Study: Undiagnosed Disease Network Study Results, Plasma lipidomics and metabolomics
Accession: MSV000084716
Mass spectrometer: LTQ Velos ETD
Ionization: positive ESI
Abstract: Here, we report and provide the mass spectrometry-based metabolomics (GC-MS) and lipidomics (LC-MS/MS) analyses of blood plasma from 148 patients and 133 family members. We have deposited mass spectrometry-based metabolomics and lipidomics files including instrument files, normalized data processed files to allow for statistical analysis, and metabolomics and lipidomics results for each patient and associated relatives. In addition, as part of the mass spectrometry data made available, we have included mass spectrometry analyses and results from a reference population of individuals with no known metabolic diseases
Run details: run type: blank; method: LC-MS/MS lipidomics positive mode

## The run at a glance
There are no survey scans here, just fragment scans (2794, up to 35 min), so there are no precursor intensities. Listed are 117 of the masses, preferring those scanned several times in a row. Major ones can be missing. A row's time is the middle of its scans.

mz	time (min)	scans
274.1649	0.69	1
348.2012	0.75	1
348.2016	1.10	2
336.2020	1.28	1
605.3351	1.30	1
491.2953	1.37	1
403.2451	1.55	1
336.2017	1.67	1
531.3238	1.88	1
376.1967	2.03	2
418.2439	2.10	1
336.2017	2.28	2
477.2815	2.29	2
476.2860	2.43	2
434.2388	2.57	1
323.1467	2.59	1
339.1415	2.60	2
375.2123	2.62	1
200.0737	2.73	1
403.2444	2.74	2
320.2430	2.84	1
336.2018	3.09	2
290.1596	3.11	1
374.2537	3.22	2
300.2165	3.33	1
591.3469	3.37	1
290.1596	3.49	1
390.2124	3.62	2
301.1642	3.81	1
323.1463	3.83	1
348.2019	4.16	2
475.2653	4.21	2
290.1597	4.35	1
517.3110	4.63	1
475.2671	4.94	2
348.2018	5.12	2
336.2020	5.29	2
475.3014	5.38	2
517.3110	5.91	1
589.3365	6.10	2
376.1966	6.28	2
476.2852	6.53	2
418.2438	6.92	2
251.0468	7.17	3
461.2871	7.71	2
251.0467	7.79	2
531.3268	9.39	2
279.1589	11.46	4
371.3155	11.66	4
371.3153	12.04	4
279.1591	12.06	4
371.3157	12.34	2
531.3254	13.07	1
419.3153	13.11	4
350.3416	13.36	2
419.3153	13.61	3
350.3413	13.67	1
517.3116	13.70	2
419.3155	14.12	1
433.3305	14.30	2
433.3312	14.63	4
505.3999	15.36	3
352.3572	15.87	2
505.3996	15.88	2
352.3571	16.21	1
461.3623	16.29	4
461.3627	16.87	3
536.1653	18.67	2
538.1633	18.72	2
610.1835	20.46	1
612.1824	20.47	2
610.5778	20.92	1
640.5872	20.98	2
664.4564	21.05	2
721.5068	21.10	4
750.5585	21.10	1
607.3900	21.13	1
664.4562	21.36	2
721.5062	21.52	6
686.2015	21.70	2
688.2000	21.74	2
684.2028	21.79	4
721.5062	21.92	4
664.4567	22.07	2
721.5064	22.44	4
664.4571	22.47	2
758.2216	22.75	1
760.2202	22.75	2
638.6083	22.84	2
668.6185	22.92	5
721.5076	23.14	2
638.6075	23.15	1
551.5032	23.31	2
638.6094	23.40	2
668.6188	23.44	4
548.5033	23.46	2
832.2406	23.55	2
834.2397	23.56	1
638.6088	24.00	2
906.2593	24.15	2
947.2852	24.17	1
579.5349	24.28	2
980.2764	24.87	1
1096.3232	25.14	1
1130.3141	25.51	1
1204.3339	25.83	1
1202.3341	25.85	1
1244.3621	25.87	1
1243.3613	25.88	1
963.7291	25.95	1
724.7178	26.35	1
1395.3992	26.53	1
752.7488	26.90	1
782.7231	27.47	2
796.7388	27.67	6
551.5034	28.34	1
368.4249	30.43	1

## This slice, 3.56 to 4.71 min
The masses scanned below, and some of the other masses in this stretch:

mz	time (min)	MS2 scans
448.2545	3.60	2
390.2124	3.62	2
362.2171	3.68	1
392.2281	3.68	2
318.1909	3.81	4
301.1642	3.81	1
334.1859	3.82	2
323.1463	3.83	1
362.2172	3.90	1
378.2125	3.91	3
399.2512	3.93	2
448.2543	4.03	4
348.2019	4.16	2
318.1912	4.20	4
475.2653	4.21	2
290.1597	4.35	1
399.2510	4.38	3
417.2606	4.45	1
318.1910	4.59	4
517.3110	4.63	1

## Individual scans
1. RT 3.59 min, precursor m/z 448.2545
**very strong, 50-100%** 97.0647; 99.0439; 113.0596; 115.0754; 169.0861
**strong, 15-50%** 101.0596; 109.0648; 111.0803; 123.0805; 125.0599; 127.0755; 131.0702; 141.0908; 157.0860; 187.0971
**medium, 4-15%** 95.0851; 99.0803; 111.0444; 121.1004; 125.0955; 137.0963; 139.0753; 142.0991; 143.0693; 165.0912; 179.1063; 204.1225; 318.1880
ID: Tentative composition C21H38NO9+.
Assigned peaks: 95.0851 = C7H11+; 97.0647 = C6H9O+; 99.0439 = C5H7O2+; 99.0803 = C6H11O+; 101.0596 = C5H9O2+; 109.0648 = C7H9O+; 111.0444 = C6H7O2+; 111.0803 = C7H11O+; 113.0596 = C6H9O2+; 115.0754 = C6H11O2+; 121.1004 = C9H13+; 123.0805 = C8H11O+; 125.0599 = C7H9O2+; 125.0955 = C8H13O+; 127.0755 = C7H11O2+; 131.0702 = C6H11O3+; 137.0963 = C9H13O+; 139.0753 = C8H11O2+; 141.0908 = C8H13O2+; 143.0693 = C7H11O3+; 157.0860 = C8H13O3+; 165.0912 = C10H13O2+; 169.0861 = C9H13O3+; 179.1063 = C11H15O2+; 187.0971 = C9H15O4+; 204.1225 = C9H18NO4+

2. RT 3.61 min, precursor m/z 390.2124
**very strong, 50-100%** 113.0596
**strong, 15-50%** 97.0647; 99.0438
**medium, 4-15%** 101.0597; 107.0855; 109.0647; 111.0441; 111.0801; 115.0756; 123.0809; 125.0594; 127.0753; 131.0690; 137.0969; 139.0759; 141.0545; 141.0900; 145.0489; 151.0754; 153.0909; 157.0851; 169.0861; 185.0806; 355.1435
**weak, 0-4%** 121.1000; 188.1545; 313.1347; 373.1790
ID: Candidate ion formulas, none certain: C18H32NO8+ 0.86. The first would be C18H28O8 as [M+NH4]+. Assuming C18H32NO8+: peaks explained: 185.0806 C9H13O4+, 169.0861 C9H13O3+, 157.0851 C8H13O3+, 153.0909 C9H13O2+, 151.0754 C9H11O2+, 145.0489 C6H9O4+, 141.0545 C7H9O3+, 139.0759 C8H11O2+, 137.0969 C9H13O+, 127.0753 C7H11O2+, 125.0594 C7H9O2+, 123.0809 C8H11O+, 115.0756 C6H11O2+, 113.0596 C6H9O2+, 111.0801 C7H11O+, 111.0441 C6H7O2+, 109.0647 C7H9O+, 107.0855 C8H11+, 101.0597 C5H9O2+, 99.0438 C5H7O2+, 97.0647 C6H9O+.

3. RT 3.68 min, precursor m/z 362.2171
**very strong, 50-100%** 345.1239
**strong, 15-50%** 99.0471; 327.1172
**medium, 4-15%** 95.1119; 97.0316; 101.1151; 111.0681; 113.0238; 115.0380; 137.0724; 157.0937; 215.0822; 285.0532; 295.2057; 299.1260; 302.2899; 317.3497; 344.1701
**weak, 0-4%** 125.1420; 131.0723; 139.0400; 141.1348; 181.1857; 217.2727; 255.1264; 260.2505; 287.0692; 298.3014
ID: The ion is C17H32NO7+. A better scan would help confirm this. Some main peaks are unassigned, so the spectrum may be mixed.

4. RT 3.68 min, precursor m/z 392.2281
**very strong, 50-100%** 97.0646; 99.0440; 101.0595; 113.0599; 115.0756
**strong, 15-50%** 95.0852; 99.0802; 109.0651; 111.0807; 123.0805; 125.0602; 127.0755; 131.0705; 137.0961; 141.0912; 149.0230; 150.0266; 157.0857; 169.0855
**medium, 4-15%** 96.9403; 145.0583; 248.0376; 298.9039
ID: Tentative composition C18H34NO8+.
Assigned peaks: 95.0852 = C7H11+; 97.0646 = C6H9O+; 99.0440 = C5H7O2+; 99.0802 = C6H11O+; 101.0595 = C5H9O2+; 109.0651 = C7H9O+; 111.0807 = C7H11O+; 113.0599 = C6H9O2+; 115.0756 = C6H11O2+; 123.0805 = C8H11O+; 125.0602 = C7H9O2+; 127.0755 = C7H11O2+; 131.0705 = C6H11O3+; 137.0961 = C9H13O+; 141.0912 = C8H13O2+; 149.0230 = C8H5O3+; 157.0857 = C8H13O3+; 169.0855 = C9H13O3+

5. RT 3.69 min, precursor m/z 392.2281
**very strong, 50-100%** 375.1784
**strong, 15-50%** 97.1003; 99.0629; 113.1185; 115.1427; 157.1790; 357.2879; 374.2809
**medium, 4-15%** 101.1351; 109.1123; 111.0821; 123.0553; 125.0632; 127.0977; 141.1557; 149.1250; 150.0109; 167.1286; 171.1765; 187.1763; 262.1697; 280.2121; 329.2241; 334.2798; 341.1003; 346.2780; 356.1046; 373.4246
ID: By mass alone: 127.0977 C5H11N4+, 123.0553 C6H7N2O+.

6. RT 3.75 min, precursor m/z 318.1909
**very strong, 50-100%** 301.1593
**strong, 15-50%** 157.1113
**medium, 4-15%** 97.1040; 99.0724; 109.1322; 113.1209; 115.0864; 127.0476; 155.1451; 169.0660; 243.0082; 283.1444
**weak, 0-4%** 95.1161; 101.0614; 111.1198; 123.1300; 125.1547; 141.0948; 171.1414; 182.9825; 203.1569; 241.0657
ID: Tentative composition C15H28NO6+. A better scan would help confirm this. Some main peaks are unassigned, so the spectrum may be mixed.

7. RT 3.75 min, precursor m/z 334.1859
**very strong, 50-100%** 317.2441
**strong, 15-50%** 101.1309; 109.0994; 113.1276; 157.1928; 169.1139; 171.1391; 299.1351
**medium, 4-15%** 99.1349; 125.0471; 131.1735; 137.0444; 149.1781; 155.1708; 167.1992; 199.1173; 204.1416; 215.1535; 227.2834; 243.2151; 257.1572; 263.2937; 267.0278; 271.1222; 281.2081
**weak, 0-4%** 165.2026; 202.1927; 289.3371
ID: The ion is C15H28NO7+. A better scan would help confirm this. Some main peaks are unassigned, so the spectrum may be mixed.

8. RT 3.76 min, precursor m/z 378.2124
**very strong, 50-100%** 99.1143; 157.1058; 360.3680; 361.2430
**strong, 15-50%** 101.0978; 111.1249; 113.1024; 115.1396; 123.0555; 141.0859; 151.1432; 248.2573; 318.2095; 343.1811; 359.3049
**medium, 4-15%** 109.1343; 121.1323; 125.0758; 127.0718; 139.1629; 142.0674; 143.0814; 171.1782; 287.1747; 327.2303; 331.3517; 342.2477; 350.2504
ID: By mass alone: 143.0814 C6H11N2O2+, 123.0555 C6H7N2O+.

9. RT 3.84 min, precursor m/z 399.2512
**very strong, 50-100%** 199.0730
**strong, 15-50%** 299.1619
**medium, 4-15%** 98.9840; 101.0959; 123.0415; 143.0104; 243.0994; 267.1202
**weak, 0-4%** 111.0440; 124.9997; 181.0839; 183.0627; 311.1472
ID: Tentative: Tri(butoxyethyl)phosphate (C18H39O7P, [M+H]+), CCCCOCCOP(=O)(OCCOCCCC)OCCOCCCC, or a close isomer. Compound class: Organic acids and derivatives > Organic phosphoric acids and derivatives.
Assigned peaks: 98.9840 = H4O4P+; 101.0959 = C6H13O+; 124.9997 = C2H6O4P+; 143.0104 = C2H8O5P+; 199.0730 = C6H16O5P+; 243.0994 = C8H20O6P+; 299.1619 = C12H28O6P+

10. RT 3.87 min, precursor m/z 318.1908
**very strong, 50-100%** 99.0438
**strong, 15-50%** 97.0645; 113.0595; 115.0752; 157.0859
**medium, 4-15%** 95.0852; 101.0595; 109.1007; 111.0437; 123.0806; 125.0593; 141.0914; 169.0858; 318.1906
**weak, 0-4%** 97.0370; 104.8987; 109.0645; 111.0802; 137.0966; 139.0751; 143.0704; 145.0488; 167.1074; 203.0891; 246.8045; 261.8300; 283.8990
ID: Likely formula C15H24O6 ([M+NH4]+, ion C15H28NO6+).
Assigned peaks: 95.0852 = C7H11+; 97.0645 = C6H9O+; 99.0438 = C5H7O2+; 101.0595 = C5H9O2+; 109.1007 = C8H13+; 111.0437 = C6H7O2+; 113.0595 = C6H9O2+; 115.0752 = C6H11O2+; 123.0806 = C8H11O+; 125.0593 = C7H9O2+; 141.0914 = C8H13O2+; 157.0859 = C8H13O3+; 169.0858 = C9H13O3+; 318.1906 = precursor
Ranked candidates for C15H24O6 [M+NH4]+: CC=COC1C(C2COC(C)(C)O2)OC2OC(C)(C)OC21 (0.11); other (0.89)

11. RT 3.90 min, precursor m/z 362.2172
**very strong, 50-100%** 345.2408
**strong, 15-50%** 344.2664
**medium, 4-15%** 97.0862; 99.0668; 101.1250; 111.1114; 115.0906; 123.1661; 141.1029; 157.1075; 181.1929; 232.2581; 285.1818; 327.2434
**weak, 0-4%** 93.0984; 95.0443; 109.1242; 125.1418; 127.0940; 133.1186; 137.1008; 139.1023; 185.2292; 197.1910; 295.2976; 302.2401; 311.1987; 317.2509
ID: The ion is C17H32NO7+. A better scan would help confirm this. Some main peaks are unassigned, so the spectrum may be mixed.

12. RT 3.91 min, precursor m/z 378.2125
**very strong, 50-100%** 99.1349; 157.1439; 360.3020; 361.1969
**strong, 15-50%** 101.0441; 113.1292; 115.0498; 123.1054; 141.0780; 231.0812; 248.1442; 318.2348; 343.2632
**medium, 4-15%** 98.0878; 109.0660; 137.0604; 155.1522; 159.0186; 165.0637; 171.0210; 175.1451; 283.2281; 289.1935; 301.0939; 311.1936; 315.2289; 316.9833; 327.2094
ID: Tentative composition C17H32NO8+. A better scan would help confirm this. Some main peaks are unassigned, so the spectrum may be mixed.

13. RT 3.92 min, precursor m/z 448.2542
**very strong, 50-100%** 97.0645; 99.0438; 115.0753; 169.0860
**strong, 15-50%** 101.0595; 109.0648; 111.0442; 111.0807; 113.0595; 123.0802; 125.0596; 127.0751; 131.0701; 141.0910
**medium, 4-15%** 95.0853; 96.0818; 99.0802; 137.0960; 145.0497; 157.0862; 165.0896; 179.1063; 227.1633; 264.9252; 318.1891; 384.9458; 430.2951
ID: Tentative composition C21H38NO9+.
Assigned peaks: 95.0853 = C7H11+; 97.0645 = C6H9O+; 99.0438 = C5H7O2+; 99.0802 = C6H11O+; 101.0595 = C5H9O2+; 109.0648 = C7H9O+; 111.0442 = C6H7O2+; 111.0807 = C7H11O+; 113.0595 = C6H9O2+; 115.0753 = C6H11O2+; 123.0802 = C8H11O+; 125.0596 = C7H9O2+; 127.0751 = C7H11O2+; 131.0701 = C6H11O3+; 137.0960 = C9H13O+; 141.0910 = C8H13O2+; 145.0497 = C6H9O4+; 157.0862 = C8H13O3+; 169.0860 = C9H13O3+; 179.1063 = C11H15O2+; 227.1633 = C13H23O3+

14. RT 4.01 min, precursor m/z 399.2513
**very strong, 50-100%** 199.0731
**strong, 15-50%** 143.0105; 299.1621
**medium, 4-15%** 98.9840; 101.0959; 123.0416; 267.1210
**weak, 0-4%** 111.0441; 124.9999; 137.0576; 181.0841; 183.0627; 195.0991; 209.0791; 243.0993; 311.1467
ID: Tentative: Tri(butoxyethyl)phosphate (C18H39O7P, [M+H]+), CCCCOCCOP(=O)(OCCOCCCC)OCCOCCCC, or a close isomer. Compound class: Organic acids and derivatives / Organic phosphoric acids and derivatives.
Assigned peaks: 98.9840 = H4O4P+; 101.0959 = C6H13O+; 124.9999 = C2H6O4P+; 143.0105 = C2H8O5P+; 199.0731 = C6H16O5P+; 243.0993 = C8H20O6P+; 299.1621 = C12H28O6P+

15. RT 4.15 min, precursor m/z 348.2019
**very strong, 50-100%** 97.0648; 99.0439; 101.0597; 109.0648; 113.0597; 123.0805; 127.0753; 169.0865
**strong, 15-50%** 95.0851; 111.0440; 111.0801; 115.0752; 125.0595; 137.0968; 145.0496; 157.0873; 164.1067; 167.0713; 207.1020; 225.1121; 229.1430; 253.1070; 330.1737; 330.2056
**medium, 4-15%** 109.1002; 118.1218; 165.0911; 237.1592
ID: The ion is C16H30NO7+.
Assigned peaks: 95.0851 = C7H11+; 97.0648 = C6H9O+; 99.0439 = C5H7O2+; 101.0597 = C5H9O2+; 109.0648 = C7H9O+; 111.0440 = C6H7O2+; 111.0801 = C7H11O+; 113.0597 = C6H9O2+; 115.0752 = C6H11O2+; 123.0805 = C8H11O+; 125.0595 = C7H9O2+; 127.0753 = C7H11O2+; 137.0968 = C9H13O+; 145.0496 = C6H9O4+; 164.1067 = C10H14NO+; 165.0911 = C10H13O2+; 169.0865 = C9H13O3+; 229.1430 = C12H21O4+; 253.1070 = C13H17O5+

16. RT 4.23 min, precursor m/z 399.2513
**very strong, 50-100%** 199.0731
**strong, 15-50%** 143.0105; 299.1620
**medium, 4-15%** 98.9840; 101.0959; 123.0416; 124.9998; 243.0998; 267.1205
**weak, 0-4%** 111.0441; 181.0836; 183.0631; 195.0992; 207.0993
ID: Tentative: Tri(butoxyethyl)phosphate (C18H39O7P, [M+H]+), CCCCOCCOP(=O)(OCCOCCCC)OCCOCCCC, or a close isomer. Class: Organic phosphoric acids and derivatives.
Assigned peaks: 98.9840 = H4O4P+; 101.0959 = C6H13O+; 124.9998 = C2H6O4P+; 143.0105 = C2H8O5P+; 199.0731 = C6H16O5P+; 243.0998 = C8H20O6P+; 299.1620 = C12H28O6P+

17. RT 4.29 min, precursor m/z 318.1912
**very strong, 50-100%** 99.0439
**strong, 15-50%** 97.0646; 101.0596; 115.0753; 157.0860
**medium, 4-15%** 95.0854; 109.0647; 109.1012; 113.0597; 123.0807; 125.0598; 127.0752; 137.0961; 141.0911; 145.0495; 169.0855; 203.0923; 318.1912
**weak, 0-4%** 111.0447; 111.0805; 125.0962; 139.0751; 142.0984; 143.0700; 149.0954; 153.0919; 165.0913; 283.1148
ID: The ion is C15H28NO6+.
Assigned peaks: 95.0854 = C7H11+; 97.0646 = C6H9O+; 99.0439 = C5H7O2+; 101.0596 = C5H9O2+; 109.0647 = C7H9O+; 109.1012 = C8H13+; 113.0597 = C6H9O2+; 115.0753 = C6H11O2+; 123.0807 = C8H11O+; 125.0598 = C7H9O2+; 127.0752 = C7H11O2+; 137.0961 = C9H13O+; 141.0911 = C8H13O2+; 145.0495 = C6H9O4+; 157.0860 = C8H13O3+; 169.0855 = C9H13O3+; 203.0923 = C9H15O5+; 318.1912 = precursor

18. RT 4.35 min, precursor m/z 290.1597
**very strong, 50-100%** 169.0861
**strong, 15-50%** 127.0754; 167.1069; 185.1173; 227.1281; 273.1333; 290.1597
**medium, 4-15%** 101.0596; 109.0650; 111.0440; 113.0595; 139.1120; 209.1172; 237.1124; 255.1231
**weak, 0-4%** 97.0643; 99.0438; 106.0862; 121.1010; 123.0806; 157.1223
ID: Likely formula C13H20O6 ([M+NH4]+, ion C13H24NO6+).
Assigned peaks: 101.0596 = C5H9O2+; 109.0650 = C7H9O+; 111.0440 = C6H7O2+; 113.0595 = C6H9O2+; 127.0754 = C7H11O2+; 139.1120 = C9H15O+; 167.1069 = C10H15O2+; 169.0861 = C9H13O3+; 185.1173 = C10H17O3+; 209.1172 = C12H17O3+; 227.1281 = C12H19O4+ loss of CH5NO2; 237.1124 = C13H17O4+ loss of 2 H2O + NH3; 255.1231 = C13H19O5+ loss of H2O + NH3; 273.1333 = C13H21O6+ loss of NH3; 290.1597 = precursor
Ranked candidates for C13H20O6 [M+NH4]+: 6,8-dioxotridecanedioic acid, O=C(O)CCCCC(=O)CC(=O)CCCCC(=O)O (0.05); CCC1CC(=O)OC(C)CC(=O)OC(C)CC(=O)O1 (0.03); CC(C)(CC(=O)CC(=O)CC(C)(C)C(=O)O)C(=O)O (in silico) (0.03); other (0.89)

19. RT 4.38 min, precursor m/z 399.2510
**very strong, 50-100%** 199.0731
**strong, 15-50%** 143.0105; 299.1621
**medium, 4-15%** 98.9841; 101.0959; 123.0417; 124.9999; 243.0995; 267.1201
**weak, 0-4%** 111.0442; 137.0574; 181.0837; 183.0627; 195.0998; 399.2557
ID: Formula C18H39O7P, ion [M+H]+. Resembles Tri(butoxyethyl)phosphate (CCCCOCCOP(=O)(OCCOCCCC)OCCOCCCC) but not peak for peak; possibly an isomer. Class: Organic phosphoric acids and derivatives.
Assigned peaks: 98.9841 = H4O4P+; 101.0959 = C6H13O+; 124.9999 = C2H6O4P+; 143.0105 = C2H8O5P+; 199.0731 = C6H16O5P+; 243.0995 = C8H20O6P+; 299.1621 = C12H28O6P+

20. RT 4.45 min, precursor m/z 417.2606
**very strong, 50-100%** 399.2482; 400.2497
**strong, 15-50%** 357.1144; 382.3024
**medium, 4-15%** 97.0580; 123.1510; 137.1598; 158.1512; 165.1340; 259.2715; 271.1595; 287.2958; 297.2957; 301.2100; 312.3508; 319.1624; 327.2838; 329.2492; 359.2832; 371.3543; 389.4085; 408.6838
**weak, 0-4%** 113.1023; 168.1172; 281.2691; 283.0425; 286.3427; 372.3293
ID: Tentative composition C18H42O8P+. This ion alone may not settle the call. Some main peaks are unassigned, so the spectrum may be mixed.

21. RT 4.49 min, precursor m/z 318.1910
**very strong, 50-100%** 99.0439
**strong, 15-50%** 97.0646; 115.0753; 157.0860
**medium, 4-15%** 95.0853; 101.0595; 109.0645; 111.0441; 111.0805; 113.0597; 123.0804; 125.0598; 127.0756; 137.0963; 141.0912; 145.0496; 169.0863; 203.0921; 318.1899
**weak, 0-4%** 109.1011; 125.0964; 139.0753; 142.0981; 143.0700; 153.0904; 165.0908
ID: The ion is C15H28NO6+.
Assigned peaks: 95.0853 = C7H11+; 97.0646 = C6H9O+; 99.0439 = C5H7O2+; 101.0595 = C5H9O2+; 109.0645 = C7H9O+; 111.0441 = C6H7O2+; 111.0805 = C7H11O+; 113.0597 = C6H9O2+; 115.0753 = C6H11O2+; 123.0804 = C8H11O+; 125.0598 = C7H9O2+; 127.0756 = C7H11O2+; 137.0963 = C9H13O+; 141.0912 = C8H13O2+; 145.0496 = C6H9O4+; 157.0860 = C8H13O3+; 169.0863 = C9H13O3+; 203.0921 = C9H15O5+; 318.1899 = precursor

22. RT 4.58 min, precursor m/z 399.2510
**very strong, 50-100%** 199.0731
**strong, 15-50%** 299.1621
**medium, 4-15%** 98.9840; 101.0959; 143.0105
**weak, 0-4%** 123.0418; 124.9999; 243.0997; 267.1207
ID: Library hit: Tri(butoxyethyl)phosphate; C18H39O7P; [M+H]+; CCCCOCCOP(=O)(OCCOCCCC)OCCOCCCC. No standard was run, so an isomer is possible. Belongs to Organic phosphoric acids and derivatives.
Assigned peaks: 98.9840 = H4O4P+; 101.0959 = C6H13O+ from *CCOCCCC; 124.9999 = C2H6O4P+; 143.0105 = C2H8O5P+; 199.0731 = C6H16O5P+; 243.0997 = C8H20O6P+; 299.1621 = C12H28O6P+ from *OP(=O)(OCCOCCCC)OCCOCCCC

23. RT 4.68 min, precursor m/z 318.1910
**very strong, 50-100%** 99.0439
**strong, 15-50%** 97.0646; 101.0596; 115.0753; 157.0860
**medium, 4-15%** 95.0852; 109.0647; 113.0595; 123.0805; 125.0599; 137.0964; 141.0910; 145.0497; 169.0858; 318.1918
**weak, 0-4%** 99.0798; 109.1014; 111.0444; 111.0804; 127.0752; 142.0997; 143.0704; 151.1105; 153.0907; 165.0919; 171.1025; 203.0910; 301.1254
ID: The ion is C15H28NO6+.
Assigned peaks: 95.0852 = C7H11+; 97.0646 = C6H9O+; 99.0439 = C5H7O2+; 101.0596 = C5H9O2+; 109.0647 = C7H9O+; 113.0595 = C6H9O2+; 115.0753 = C6H11O2+; 123.0805 = C8H11O+; 125.0599 = C7H9O2+; 137.0964 = C9H13O+; 141.0910 = C8H13O2+; 145.0497 = C6H9O4+; 157.0860 = C8H13O3+; 169.0858 = C9H13O3+; 318.1918 = precursor

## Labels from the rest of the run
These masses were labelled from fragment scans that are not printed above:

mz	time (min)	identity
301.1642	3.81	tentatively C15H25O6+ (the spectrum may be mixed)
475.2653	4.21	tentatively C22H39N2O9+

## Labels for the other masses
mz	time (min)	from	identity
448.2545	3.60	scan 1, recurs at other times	tentatively C21H38NO9+ (perhaps background, or a peak's tail)
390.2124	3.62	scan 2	not assigned
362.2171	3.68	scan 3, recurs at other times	probably C17H32NO7+ (the spectrum may be mixed) (perhaps background, or a peak's tail)
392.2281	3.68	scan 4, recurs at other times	tentatively C18H34NO8+ (perhaps background, or a peak's tail)
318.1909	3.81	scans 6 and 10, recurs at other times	probably C15H24O6 [M+NH4]+ (perhaps background, or a peak's tail)
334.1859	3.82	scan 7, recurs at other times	probably C15H28NO7+ (the spectrum may be mixed) (perhaps background, or a peak's tail)
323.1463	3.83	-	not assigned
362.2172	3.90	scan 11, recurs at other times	probably C17H32NO7+ (the spectrum may be mixed) (perhaps background, or a peak's tail)
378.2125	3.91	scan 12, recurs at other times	tentatively C17H32NO8+ (the spectrum may be mixed) (perhaps background, or a peak's tail)
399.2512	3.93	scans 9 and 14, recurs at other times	tentatively Tri(butoxyethyl)phosphate or an isomer, C18H39O7P [M+H]+, usually a lab contaminant (perhaps background, or a peak's tail)
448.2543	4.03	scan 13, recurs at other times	tentatively C21H38NO9+ (perhaps background, or a peak's tail)
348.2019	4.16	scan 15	C16H30NO7+
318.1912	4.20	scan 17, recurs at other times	C15H28NO6+ (perhaps background, or a peak's tail)
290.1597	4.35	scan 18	probably C13H20O6 [M+NH4]+
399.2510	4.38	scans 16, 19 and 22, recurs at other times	putatively Tri(butoxyethyl)phosphate, C18H39O7P [M+H]+, usually a lab contaminant (perhaps background, or a peak's tail)
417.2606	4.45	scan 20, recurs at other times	tentatively C18H42O8P+ (the spectrum may be mixed) (perhaps background, or a peak's tail)
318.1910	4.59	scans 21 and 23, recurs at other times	C15H28NO6+ (perhaps background, or a peak's tail)
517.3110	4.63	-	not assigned